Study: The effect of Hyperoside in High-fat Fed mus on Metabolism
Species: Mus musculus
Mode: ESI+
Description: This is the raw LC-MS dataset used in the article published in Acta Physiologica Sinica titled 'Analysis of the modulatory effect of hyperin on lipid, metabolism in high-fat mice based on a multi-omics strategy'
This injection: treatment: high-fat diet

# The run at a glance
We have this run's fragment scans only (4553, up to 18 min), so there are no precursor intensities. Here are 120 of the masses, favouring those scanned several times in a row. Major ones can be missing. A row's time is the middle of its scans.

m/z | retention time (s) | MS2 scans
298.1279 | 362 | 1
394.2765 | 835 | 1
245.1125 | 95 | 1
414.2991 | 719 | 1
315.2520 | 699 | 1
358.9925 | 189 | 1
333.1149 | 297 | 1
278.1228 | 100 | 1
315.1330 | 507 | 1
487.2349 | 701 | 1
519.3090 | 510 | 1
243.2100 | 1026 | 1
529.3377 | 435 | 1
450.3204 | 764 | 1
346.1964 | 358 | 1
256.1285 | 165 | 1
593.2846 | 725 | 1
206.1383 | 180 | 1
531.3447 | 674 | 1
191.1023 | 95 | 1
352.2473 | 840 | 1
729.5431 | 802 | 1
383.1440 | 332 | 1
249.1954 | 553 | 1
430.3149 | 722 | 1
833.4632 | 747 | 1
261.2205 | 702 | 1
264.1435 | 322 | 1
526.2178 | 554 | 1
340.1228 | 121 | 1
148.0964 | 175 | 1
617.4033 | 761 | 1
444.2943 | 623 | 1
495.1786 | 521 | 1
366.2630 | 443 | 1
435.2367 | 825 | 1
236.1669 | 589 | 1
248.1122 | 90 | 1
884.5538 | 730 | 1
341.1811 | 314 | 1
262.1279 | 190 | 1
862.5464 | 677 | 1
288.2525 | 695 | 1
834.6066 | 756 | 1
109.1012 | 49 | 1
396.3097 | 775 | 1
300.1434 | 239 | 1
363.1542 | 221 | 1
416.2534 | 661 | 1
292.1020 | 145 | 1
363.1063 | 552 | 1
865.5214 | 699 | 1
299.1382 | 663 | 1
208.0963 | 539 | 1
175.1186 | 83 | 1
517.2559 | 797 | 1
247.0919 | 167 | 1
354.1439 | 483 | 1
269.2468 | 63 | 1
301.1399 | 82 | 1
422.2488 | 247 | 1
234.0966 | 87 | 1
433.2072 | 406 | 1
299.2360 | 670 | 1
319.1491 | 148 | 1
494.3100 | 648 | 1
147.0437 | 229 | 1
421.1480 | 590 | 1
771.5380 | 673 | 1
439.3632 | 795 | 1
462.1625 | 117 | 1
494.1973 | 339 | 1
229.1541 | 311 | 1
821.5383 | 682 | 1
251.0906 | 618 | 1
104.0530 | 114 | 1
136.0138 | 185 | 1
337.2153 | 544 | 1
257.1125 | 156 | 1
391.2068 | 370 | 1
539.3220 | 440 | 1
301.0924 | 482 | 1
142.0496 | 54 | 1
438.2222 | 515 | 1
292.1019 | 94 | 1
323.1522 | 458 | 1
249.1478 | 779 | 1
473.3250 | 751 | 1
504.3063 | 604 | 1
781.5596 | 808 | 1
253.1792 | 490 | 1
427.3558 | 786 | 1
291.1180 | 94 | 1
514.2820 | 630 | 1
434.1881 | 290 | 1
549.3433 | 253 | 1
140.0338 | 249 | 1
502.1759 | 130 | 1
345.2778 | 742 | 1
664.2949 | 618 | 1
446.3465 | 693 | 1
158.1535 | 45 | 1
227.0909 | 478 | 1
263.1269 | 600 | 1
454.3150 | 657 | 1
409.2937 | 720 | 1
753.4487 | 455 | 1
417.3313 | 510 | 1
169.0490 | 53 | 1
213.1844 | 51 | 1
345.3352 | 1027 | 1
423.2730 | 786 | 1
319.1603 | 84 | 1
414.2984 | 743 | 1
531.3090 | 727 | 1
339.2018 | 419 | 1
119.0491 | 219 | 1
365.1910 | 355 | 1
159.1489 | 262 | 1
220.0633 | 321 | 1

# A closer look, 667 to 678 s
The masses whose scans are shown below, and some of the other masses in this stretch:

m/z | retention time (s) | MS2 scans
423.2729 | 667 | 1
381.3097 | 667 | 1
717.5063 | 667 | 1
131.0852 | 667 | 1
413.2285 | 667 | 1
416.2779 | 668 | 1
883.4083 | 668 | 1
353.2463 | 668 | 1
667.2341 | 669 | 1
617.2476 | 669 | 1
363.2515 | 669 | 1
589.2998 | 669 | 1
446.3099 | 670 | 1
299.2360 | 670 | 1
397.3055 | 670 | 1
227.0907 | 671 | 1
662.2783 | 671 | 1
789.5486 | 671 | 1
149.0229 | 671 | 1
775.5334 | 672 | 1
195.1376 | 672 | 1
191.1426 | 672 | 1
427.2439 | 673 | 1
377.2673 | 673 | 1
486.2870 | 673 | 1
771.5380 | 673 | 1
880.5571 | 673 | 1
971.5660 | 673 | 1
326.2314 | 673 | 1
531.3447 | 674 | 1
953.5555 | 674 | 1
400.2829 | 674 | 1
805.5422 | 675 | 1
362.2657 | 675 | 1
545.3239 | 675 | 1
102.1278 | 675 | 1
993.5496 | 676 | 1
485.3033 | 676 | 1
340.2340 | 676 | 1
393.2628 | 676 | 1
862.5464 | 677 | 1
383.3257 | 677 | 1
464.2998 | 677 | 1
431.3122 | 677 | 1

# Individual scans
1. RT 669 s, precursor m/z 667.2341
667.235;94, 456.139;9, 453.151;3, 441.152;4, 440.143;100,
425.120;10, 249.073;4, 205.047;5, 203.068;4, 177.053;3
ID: Tentatively COc1cc(C(O)C(CO)Oc2c(OC)cc(C3OCC4C(c5cc(OC)c(O)c(OC)c5)OCC34)cc2OC)cc(OC)c1O or a related isomer (C33H40O13, [M+Na]+). Estimated probability 0.52. Likely class: Furanoid lignans.
Annotated peaks: 205.047: C9H10NaO4+; 249.073: C11H14NaO5+; 425.120: C21H22NaO8+; 440.143: C22H25NaO8+•; 667.235: C33H40NaO13+ (precursor)
Ranked candidates for C33H40O13 [M+Na]+: COc1cc(C(O)C(CO)Oc2c(OC)cc(C3OCC4C(c5cc(OC)c(O)c(OC)c5)OCC34)cc2OC)cc(OC)c1O (0.23); COc1cc(C2OCC3C(c4cc(OC)c(OC(CO)C(O)c5ccc(OC)c(O)c5OC)c(OC)c4)OCC23)cc(OC)c1O (0.13); other (0.64)

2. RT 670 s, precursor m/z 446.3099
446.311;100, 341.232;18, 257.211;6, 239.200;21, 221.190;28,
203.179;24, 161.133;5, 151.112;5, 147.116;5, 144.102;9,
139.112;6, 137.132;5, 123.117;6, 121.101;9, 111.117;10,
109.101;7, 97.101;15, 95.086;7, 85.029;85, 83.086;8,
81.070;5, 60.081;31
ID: A weak lead: CAR 16:1;O3, C23H43NO7, [M+H]+. Estimated probability 0.58.
Annotated peaks: 60.081: C3H10N+; 81.070: C6H9+; 83.086: C6H11+; 85.029: C4H5O2+; 95.086: C7H11+; 97.101: C7H13+; 109.101: C8H13+; 111.117: C8H15+; 121.101: C9H13+; 123.117: C9H15+; 137.132: C10H17+; 139.112: C9H15O+; 144.102: C7H14NO2+; 147.116: C11H15+; 151.112: C10H15O+; 161.133: C12H17+; 203.179: C15H23+; 221.190: C15H25O+; 239.200: C15H27O2+; 257.211: C15H29O3+ (loss of C8H15NO4); 341.232: C19H33O5+ (loss of C4H11NO2); 446.311: C23H44NO7+ (precursor)

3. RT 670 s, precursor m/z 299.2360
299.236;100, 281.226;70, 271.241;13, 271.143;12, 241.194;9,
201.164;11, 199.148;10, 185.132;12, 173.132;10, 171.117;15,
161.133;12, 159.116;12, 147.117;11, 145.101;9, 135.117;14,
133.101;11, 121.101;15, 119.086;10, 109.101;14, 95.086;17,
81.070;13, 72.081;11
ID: The ion is C21H31O+. Estimated probability 1.00. Likely class: Steroids and steroid derivatives.
Annotated peaks: 81.070: C6H9+; 95.086: C7H11+; 109.101: C8H13+ (loss of C13H18O); 119.086: C9H11+ (loss of C12H20O); 121.101: C9H13+ (loss of C12H18O); 133.101: C10H13+ (loss of C11H18O); 135.117: C10H15+ (loss of C11H16O); 145.101: C11H13+ (loss of C10H18O); 147.117: C11H15+ (loss of C10H16O); 159.116: C12H15+ (loss of C9H16O); 161.133: C12H17+ (loss of C9H14O); 171.117: C13H15+ (loss of C8H16O); 173.132: C13H17+ (loss of C8H14O); 185.132: C14H17+ (loss of C7H14O); 199.148: C15H19+ (loss of C6H12O); 201.164: C15H21+ (loss of C6H10O); 241.194: C18H25+ (loss of C3H6O); 271.241: C20H31+ (loss of CO); 281.226: C21H29+ (loss of H2O); 299.236: C21H31O+ (precursor)

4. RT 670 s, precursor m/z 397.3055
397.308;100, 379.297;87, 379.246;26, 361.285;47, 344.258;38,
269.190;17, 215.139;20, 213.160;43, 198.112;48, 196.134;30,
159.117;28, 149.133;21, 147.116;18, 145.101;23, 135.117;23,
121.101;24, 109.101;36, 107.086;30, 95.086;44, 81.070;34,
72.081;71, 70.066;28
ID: Ion formula probably C22H41N2O4+. Estimated probability 0.80.
Annotated peaks: 70.066: C4H8N+; 72.081: C4H10N+; 81.070: C6H9+; 95.086: C7H11+; 107.086: C8H11+; 109.101: C8H13+; 121.101: C9H13+; 135.117: C10H15+; 145.101: C11H13+; 147.116: C11H15+; 149.133: C11H17+; 159.117: C12H15+; 196.134: C11H18NO2+; 198.112: C10H16NO3+ (loss of C12H25NO); 213.160: C11H21N2O2+ (loss of C11H20O2); 215.139: C10H19N2O3+ (loss of C12H22O); 269.190: C19H25O+; 344.258: C22H34NO2+ (loss of 2 H2O + NH3); 361.285: C22H37N2O2+ (loss of 2 H2O); 397.308: C22H41N2O4+ (precursor)
Ranked candidates for C22H37NO4 [M+NH4]+: C=C1CCC2C(CNOC(C)=O)C(C3(C)CCC(O)CC3CO)CCC12C (0.14); other (0.86)

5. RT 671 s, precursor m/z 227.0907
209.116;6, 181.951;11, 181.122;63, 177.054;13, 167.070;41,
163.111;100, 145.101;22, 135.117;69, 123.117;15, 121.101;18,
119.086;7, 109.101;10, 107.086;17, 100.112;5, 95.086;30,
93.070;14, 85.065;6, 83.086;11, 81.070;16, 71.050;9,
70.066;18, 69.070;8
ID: Mass differences fit C2H4O2 to 167.070. Small ions: 123.117 C9H15+, 121.101 C9H13+, 119.086 C9H11+, 109.101 C8H13+, 107.086 C8H11+, 95.086 C7H11+, 93.070 C7H9+, 85.065 C5H9O+, 83.086 C6H11+, 81.070 C6H9+. No formula scored well. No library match.

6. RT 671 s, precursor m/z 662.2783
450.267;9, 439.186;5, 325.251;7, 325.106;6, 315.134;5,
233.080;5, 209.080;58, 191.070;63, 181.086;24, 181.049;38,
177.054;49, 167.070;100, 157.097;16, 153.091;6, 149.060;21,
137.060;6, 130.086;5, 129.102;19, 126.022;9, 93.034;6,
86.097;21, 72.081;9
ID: Elutes with scan 1, and together they fit one molecule, C33H40O13, as [M+Na]+ there and [M+NH4]+ here. So this ion is probably C33H44NO13+.
Annotated peaks: 93.034: C6H5O+; 137.060: C8H9O2+; 149.060: C9H9O2+; 153.091: C9H13O2+; 167.070: C9H11O3+; 177.054: C10H9O3+; 181.049: C9H9O4+; 181.086: C10H13O3+; 191.070: C11H11O3+; 209.080: C11H13O4+; 233.080: C13H13O4+; 325.106: C19H17O5+

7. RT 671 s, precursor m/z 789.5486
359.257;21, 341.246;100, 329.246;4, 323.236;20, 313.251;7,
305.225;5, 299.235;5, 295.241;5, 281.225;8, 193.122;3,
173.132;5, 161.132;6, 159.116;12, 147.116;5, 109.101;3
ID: The ion is C46H77O10+. Estimated probability 0.96. Likely class: Steroids and steroid derivatives.
Annotated peaks: 147.116: C11H15+; 159.116: C12H15+; 161.132: C12H17+; 173.132: C13H17+; 281.225: C21H29+; 305.225: C23H29+; 313.251: C22H33O+; 323.236: C23H31O+; 329.246: C22H33O2+; 341.246: C23H33O2+; 359.257: C23H35O3+

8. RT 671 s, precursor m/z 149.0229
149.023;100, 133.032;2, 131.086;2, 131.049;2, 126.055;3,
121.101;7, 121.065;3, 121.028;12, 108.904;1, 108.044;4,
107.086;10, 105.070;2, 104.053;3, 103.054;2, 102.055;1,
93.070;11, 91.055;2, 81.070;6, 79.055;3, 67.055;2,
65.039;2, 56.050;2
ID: Ion formula probably C8H5O3+. The call may need more than this one scan.

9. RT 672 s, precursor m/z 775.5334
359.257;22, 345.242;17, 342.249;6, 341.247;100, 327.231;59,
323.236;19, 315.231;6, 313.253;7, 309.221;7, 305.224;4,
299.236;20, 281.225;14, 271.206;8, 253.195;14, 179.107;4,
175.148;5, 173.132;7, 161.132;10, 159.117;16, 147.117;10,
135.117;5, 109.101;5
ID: Small ions: 173.132 C13H17+, 161.132 C12H17+, 159.117 C12H15+, 147.117 C11H15+. No formula scored well. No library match.

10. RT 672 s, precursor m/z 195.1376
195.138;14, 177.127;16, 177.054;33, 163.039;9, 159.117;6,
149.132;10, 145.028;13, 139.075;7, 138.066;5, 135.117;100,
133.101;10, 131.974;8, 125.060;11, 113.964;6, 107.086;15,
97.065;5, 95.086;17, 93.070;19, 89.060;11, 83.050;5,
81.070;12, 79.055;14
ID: The ion is C12H19O2+. Estimated probability 1.00.
Annotated peaks: 79.055: C6H7+ (loss of C6H12O2); 81.070: C6H9+ (loss of C6H10O2); 83.050: C5H7O+ (loss of C7H12O); 93.070: C7H9+ (loss of C5H10O2); 95.086: C7H11+ (loss of C5H8O2); 97.065: C6H9O+ (loss of C6H10O); 107.086: C8H11+ (loss of C4H8O2); 125.060: C7H9O2+ (loss of C5H10); 133.101: C10H13+ (loss of C2H6O2); 135.117: C10H15+ (loss of C2H4O2); 139.075: C8H11O2+ (loss of C4H8); 149.132: C11H17+ (loss of CH2O2); 159.117: C12H15+ (loss of 2 H2O); 177.127: C12H17O+ (loss of H2O); 195.138: C12H19O2+ (precursor)

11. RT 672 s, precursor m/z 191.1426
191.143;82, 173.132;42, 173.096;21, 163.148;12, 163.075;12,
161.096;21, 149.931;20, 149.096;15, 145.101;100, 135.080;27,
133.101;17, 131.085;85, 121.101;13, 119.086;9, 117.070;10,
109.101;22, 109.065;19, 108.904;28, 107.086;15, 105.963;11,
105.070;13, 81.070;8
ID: The ion is C13H19O+. Estimated probability 1.00.
Annotated peaks: 81.070: C6H9+ (loss of C7H10O); 105.070: C8H9+ (loss of C5H10O); 107.086: C8H11+ (loss of C5H8O); 109.065: C7H9O+ (loss of C6H10); 109.101: C8H13+ (loss of C5H6O); 117.070: C9H9+ (loss of C4H10O); 119.086: C9H11+ (loss of C4H8O); 121.101: C9H13+ (loss of C4H6O); 131.085: C10H11+ (loss of C3H8O); 133.101: C10H13+ (loss of C3H6O); 135.080: C9H11O+ (loss of C4H8); 145.101: C11H13+ (loss of C2H6O); 149.096: C10H13O+ (loss of C3H6); 161.096: C11H13O+ (loss of C2H6); 163.148: C12H19+ (loss of CO); 173.132: C13H17+ (loss of H2O); 191.143: C13H19O+ (precursor)

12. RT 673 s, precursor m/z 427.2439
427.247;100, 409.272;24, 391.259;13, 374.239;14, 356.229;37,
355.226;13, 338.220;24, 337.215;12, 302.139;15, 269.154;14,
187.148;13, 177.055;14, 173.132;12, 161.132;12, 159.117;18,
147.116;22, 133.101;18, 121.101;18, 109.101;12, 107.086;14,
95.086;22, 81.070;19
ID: Small ions: 173.132 C13H17+, 161.132 C12H17+, 159.117 C12H15+, 147.116 C11H15+, 133.101 C10H13+, 121.101 C9H13+, 109.101 C8H13+, 107.086 C8H11+, 95.086 C7H11+, 81.070 C6H9+. No formula scored well. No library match.

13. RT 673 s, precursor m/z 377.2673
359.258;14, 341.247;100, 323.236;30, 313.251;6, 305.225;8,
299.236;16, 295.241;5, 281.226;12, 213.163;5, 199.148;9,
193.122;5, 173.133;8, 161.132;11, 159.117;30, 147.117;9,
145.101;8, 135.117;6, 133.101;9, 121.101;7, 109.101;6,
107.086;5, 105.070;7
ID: The ion is C23H37O4+. Estimated probability 1.00. Likely class: Steroids and steroid derivatives.
Annotated peaks: 105.070: C8H9+; 107.086: C8H11+; 109.101: C8H13+; 121.101: C9H13+; 133.101: C10H13+; 135.117: C10H15+; 145.101: C11H13+; 147.117: C11H15+; 159.117: C12H15+; 161.132: C12H17+; 173.133: C13H17+; 193.122: C12H17O2+ (loss of C11H20O2); 199.148: C15H19+ (loss of C8H18O4); 281.226: C21H29+; 295.241: C22H31+; 299.236: C21H31O+ (loss of C2H6O3); 323.236: C23H31O+ (loss of 3 H2O); 341.247: C23H33O2+ (loss of 2 H2O); 359.258: C23H35O3+ (loss of H2O)

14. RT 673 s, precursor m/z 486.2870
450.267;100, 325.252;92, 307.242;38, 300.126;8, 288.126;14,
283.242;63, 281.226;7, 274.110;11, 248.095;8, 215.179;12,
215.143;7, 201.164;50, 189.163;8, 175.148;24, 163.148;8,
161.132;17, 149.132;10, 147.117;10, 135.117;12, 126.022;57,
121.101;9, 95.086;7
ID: C25H43NO6S, [M+H]+, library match (level 2). SMILES CC(CC(=O)NCCS(=O)(=O)O)C1CCC2C3C(O)CC4CC(O)CCC4(C)C3CCC12C.
Annotated peaks: 121.101: C9H13+; 126.022: C2H8NO3S+; 135.117: C10H15+; 147.117: C11H15+; 149.132: C11H17+; 161.132: C12H17+; 163.148: C12H19+; 175.148: C13H19+; 189.163: C14H21+; 201.164: C15H21+; 215.143: C15H19O+; 215.179: C16H23+; 274.110: C12H20NO4S+; 283.242: C21H31+; 288.126: C13H22NO4S+ (loss of C12H22O2); 300.126: C14H22NO4S+ (loss of C11H22O2); 307.242: C23H31+; 325.252: C23H33O+; 450.267: C25H40NO4S+ (loss of 2 H2O)

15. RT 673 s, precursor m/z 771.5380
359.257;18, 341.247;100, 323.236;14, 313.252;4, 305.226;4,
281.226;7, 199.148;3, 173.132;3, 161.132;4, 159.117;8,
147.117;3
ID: Ion formula probably C46H75O9+. Another ion of the same compound would help confirm this. Estimated probability 0.81.
Annotated peaks: 159.117: C12H15+; 281.226: C21H29+; 305.226: C23H29+; 323.236: C23H31O+; 341.247: C23H33O2+; 359.257: C23H35O3+

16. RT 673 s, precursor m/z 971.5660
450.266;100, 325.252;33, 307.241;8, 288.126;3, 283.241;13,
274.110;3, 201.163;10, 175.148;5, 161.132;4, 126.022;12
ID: Appears at about the same time as scan 14, and together they fit one molecule, C25H43NO6S, as [M+H]+ there and [2M+H]+ here. That would make the ion C50H87N2O12S2+.
Annotated peaks: 126.022: C2H8NO3S+; 175.148: C13H19+; 201.163: C15H21+; 283.241: C21H31+; 325.252: C23H33O+; 450.266: C25H40NO4S+

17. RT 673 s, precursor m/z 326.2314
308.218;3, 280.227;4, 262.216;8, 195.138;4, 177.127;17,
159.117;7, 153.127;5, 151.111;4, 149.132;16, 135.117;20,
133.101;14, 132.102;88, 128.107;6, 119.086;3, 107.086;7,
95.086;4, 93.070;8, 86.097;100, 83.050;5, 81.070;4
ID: Likely formula C18H31NO4 ([M+H]+, ion C18H32NO4+). Estimated probability 0.70.
Annotated peaks: 81.070: C6H9+; 83.050: C5H7O+; 86.097: C5H12N+; 93.070: C7H9+; 95.086: C7H11+; 107.086: C8H11+; 128.107: C7H14NO+ (loss of C11H18O3); 132.102: C6H14NO2+ (loss of C12H18O2); 133.101: C10H13+ (loss of C8H19NO4); 135.117: C10H15+ (loss of C8H17NO4); 149.132: C11H17+ (loss of C7H15NO4); 151.111: C10H15O+ (loss of C8H17NO3); 153.127: C10H17O+ (loss of C8H15NO3); 159.117: C12H15+; 177.127: C12H17O+ (loss of C6H15NO3); 195.138: C12H19O2+ (loss of C6H13NO2); 262.216: C17H28NO+ (loss of CH2O2 + H2O); 280.227: C17H30NO2+ (loss of CH2O2)
Ranked candidates for C18H31NO4 [M+H]+: N-<9,10-dihydrojasmonoyl>-(S)-isoleucine, CCCCCC1C(=O)CCC1CC(=O)NC(C(=O)O)C(C)CC (0.21); other (0.79)

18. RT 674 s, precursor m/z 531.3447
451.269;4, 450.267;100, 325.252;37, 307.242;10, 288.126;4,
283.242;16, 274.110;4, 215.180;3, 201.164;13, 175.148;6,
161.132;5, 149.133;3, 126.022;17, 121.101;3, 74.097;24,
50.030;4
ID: Ion formula probably C27H51N2O6S+. Estimated probability 0.63.
Annotated peaks: 74.097: C4H12N+; 126.022: C2H8NO3S+; 161.132: C12H17+; 175.148: C13H19+; 201.164: C15H21+; 274.110: C12H20NO4S+; 283.242: C21H31+; 307.242: C15H35N2O2S+; 450.267: C25H40NO4S+
Ranked candidates for C27H47NO6S [M+NH4]+: COC1CCC2(C)C(C1)CC(O)C1C2CCC2(C)C(C(C)CCC(=O)NCCS(=O)(=O)O)CCC12 (0.14); COC1CC2CC(O)CCC2(C)C2CCC3(C)C(C(C)CCC(=O)NCCS(=O)(=O)O)CCC3C12 (0.08); CC(CCC(=O)NCCS(=O)(=O)O)C1CCC2C3CCC4CC(O)CC(C)C4(C)C3CC(O)C12C (0.06); CC(CC(C)C1CCC2C3C(O)CC4CC(O)CCC4(C)C3CCC12C)C(=O)NCCS(=O)(=O)O (0.06); other (0.66)

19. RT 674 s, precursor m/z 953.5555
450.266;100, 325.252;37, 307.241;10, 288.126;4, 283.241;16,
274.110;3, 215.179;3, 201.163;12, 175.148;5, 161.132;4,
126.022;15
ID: Ion formula probably C50H85N2O11S2+. Another ion of the same compound would help confirm this. Estimated probability 0.89.
Annotated peaks: 126.022: C2H8NO3S+; 175.148: C13H19+; 201.163: C15H21+; 283.241: C21H31+; 325.252: C23H33O+; 450.266: C25H40NO4S+

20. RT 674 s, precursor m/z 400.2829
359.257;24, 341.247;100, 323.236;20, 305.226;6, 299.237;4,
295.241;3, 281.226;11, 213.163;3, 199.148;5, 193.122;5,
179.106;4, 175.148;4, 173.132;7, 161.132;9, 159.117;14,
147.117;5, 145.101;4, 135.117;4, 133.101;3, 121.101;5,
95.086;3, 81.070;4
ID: Ion formula probably C25H38NO3+. Estimated probability 0.53.
Annotated peaks: 81.070: C6H9+; 121.101: C9H13+; 147.117: C11H15+; 159.117: C12H15+; 161.132: C12H17+; 173.132: C13H17+; 179.106: C11H15O2+; 193.122: C12H17O2+; 199.148: C15H19+; 281.226: C21H29+ (loss of C4H9NO3); 299.237: C21H31O+ (loss of C4H7NO2); 305.226: C23H29+; 323.236: C23H31O+ (loss of C2H7NO2); 341.247: C23H33O2+ (loss of C2H5NO); 359.257: C23H35O3+ (loss of C2H3N)

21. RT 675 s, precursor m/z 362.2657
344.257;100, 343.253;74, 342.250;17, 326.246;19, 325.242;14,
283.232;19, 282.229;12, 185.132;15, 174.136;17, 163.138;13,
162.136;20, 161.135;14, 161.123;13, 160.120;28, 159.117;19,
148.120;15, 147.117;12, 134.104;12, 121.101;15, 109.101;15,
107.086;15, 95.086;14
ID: Mass differences fit H2O to 344.257, 2 H2O to 326.246. Small ions: 159.117 C12H15+, 147.117 C11H15+, 121.101 C9H13+, 109.101 C8H13+, 107.086 C8H11+, 95.086 C7H11+. No formula scored well. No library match.

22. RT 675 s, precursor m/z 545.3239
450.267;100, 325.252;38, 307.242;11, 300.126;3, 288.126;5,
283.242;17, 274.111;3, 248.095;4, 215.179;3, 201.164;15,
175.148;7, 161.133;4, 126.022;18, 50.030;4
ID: Likely formula C27H45NO7S ([M+NH4]+, ion C27H49N2O7S+). Estimated probability 0.98. Likely class: Steroids and steroid derivatives.
Annotated peaks: 126.022: C2H8NO3S+; 161.133: C12H17+; 175.148: C13H19+; 201.164: C15H21+; 283.242: C21H31+; 288.126: C13H22NO4S+; 307.242: C15H35N2O2S+; 450.267: C25H40NO4S+
Ranked candidates for C27H45NO7S [M+NH4]+: CC(=O)OC1CC2C(CCC3CC(O)CCC32C)C2CCC(C(C)CC(=O)NCCS(=O)(=O)O)C12C (0.09); CC(=O)OC1CCC2(C)C(C1)CC(O)C1C2CCC2(C)C(C(C)CC(=O)NCCS(=O)(=O)O)CCC12 (in silico) (0.06); CC(=O)OC1CC2CC(O)CCC2(C)C2CCC3(C)C(C(C)CC(=O)NCCS(=O)(=O)O)CCC3C12 (in silico) (0.03); other (0.82)

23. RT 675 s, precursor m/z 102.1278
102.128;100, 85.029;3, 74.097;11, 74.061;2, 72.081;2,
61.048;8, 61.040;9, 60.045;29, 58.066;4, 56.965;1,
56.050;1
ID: The ion is C6H16N+.

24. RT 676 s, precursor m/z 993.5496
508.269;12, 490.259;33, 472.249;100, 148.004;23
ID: The ion is C50H86N2NaO12S2+. Another ion of the same compound would help confirm this. Estimated probability 0.96.

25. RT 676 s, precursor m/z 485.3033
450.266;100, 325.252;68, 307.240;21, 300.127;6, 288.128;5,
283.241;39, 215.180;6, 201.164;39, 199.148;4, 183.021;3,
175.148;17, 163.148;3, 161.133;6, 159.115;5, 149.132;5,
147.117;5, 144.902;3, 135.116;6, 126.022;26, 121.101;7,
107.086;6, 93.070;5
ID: Likely formula C25H41NO5S ([M+NH4]+, ion C25H45N2O5S+). Estimated probability 0.82. Likely class: Steroids and steroid derivatives.
Annotated peaks: 93.070: C7H9+; 107.086: C8H11+; 121.101: C9H13+; 126.022: C2H8NO3S+; 135.116: C10H15+; 147.117: C11H15+; 149.132: C11H17+; 161.133: C12H17+; 175.148: C13H19+; 199.148: C15H19+; 201.164: C15H21+; 215.180: C16H23+; 283.241: C21H31+; 300.127: C14H22NO4S+ (loss of C11H23NO); 325.252: C23H33O+; 450.266: C25H40NO4S+ (loss of H2O + NH3)
Ranked candidates: CC(CC(=O)NCCS(=O)(=O)O)C1CCC2C3CC=C4CC(O)CCC4(C)C3CCC12C as [M+NH4]+ (in silico) (0.22); CC12CCC3C(C(N)CC4CC(O)CCC43C)C1CCC2CCCC(=O)NCCS(=O)(=O)O as [M+H]+ (0.03); other (0.75)

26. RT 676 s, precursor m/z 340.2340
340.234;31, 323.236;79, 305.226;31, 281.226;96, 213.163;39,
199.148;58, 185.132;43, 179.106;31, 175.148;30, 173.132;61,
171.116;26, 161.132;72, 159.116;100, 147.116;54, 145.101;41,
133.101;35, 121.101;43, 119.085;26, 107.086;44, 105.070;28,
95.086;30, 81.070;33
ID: Small ions: 173.132 C13H17+, 171.116 C13H15+, 161.132 C12H17+, 159.116 C12H15+, 147.116 C11H15+, 145.101 C11H13+, 133.101 C10H13+, 121.101 C9H13+, 119.085 C9H11+, 107.086 C8H11+, 105.070 C8H9+, 95.086 C7H11+, 81.070 C6H9+. No formula scored well. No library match.

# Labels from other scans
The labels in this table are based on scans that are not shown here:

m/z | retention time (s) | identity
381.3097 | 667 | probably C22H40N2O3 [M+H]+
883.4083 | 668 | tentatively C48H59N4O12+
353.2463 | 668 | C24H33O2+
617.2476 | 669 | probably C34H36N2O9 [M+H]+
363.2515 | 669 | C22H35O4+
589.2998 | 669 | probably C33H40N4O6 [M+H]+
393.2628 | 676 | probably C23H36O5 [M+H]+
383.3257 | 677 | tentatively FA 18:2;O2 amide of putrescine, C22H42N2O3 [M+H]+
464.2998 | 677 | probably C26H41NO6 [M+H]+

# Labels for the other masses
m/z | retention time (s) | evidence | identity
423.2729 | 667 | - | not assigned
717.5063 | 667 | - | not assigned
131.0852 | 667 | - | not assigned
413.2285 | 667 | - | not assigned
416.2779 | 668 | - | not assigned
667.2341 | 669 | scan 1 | tentatively COc1cc(C(O)C(CO)Oc2c(OC)cc(C3OCC4C(c5cc(OC)c(O)c(OC)c5)OCC34)cc2OC)cc(OC)c1O or an isomer, C33H40O13 [M+Na]+
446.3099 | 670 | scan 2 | tentatively CAR 16:1;O3, C23H43NO7 [M+H]+
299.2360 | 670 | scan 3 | C21H31O+
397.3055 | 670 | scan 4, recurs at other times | tentatively C22H41N2O4+ (perhaps background, or a peak's tail)
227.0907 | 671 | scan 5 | not assigned
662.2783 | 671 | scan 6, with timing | probably [M+NH4]+ of the molecule that gives 667.2341 (C33H40O13)
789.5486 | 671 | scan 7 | C46H77O10+
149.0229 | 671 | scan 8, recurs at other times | tentatively C8H5O3+ (perhaps background, or a peak's tail)
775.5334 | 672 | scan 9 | not assigned
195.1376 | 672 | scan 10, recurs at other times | C12H19O2+ (perhaps background, or a peak's tail)
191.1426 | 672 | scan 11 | C13H19O+
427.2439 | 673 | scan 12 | not assigned
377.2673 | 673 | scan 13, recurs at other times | C23H37O4+ (perhaps background, or a peak's tail)
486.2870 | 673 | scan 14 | putatively CC(CC(=O)NCCS(=O)(=O)O)C1CCC2C3C(O)CC4CC(O)CCC4(C)C3CCC12C, C25H43NO6S [M+H]+
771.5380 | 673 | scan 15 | tentatively C46H75O9+
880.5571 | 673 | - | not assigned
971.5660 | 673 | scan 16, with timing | probably [2M+H]+ of the molecule that gives 486.2870 (C25H43NO6S)
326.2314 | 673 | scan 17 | probably C18H31NO4 [M+H]+
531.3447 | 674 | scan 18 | tentatively C27H51N2O6S+
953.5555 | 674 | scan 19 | tentatively C50H85N2O11S2+
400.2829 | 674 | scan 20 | tentatively C25H38NO3+
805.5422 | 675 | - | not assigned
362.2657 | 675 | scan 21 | not assigned
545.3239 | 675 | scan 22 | probably C27H45NO7S [M+NH4]+
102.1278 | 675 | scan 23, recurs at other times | probably C6H16N+ (perhaps background, or a peak's tail)
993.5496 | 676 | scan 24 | probably C50H86N2NaO12S2+
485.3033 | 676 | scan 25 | probably C25H41NO5S [M+NH4]+
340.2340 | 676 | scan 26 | not assigned
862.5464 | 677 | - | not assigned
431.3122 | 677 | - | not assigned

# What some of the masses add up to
- At 669 s, 2 masses probably come from one molecule, tentatively COc1cc(C(O)C(CO)Oc2c(OC)cc(C3OCC4C(c5cc(OC)c(O)c(OC)c5)OCC34)cc2OC)cc(OC)c1O or an isomer (C33H40O13): 667.2341 [M+Na]+ and 662.2783 [M+NH4]+.
- At 673 s, 2 masses probably come from one molecule, putatively CC(CC(=O)NCCS(=O)(=O)O)C1CCC2C3C(O)CC4CC(O)CCC4(C)C3CCC12C (C25H43NO6S): 486.2870 [M+H]+ and 971.5660 [2M+H]+.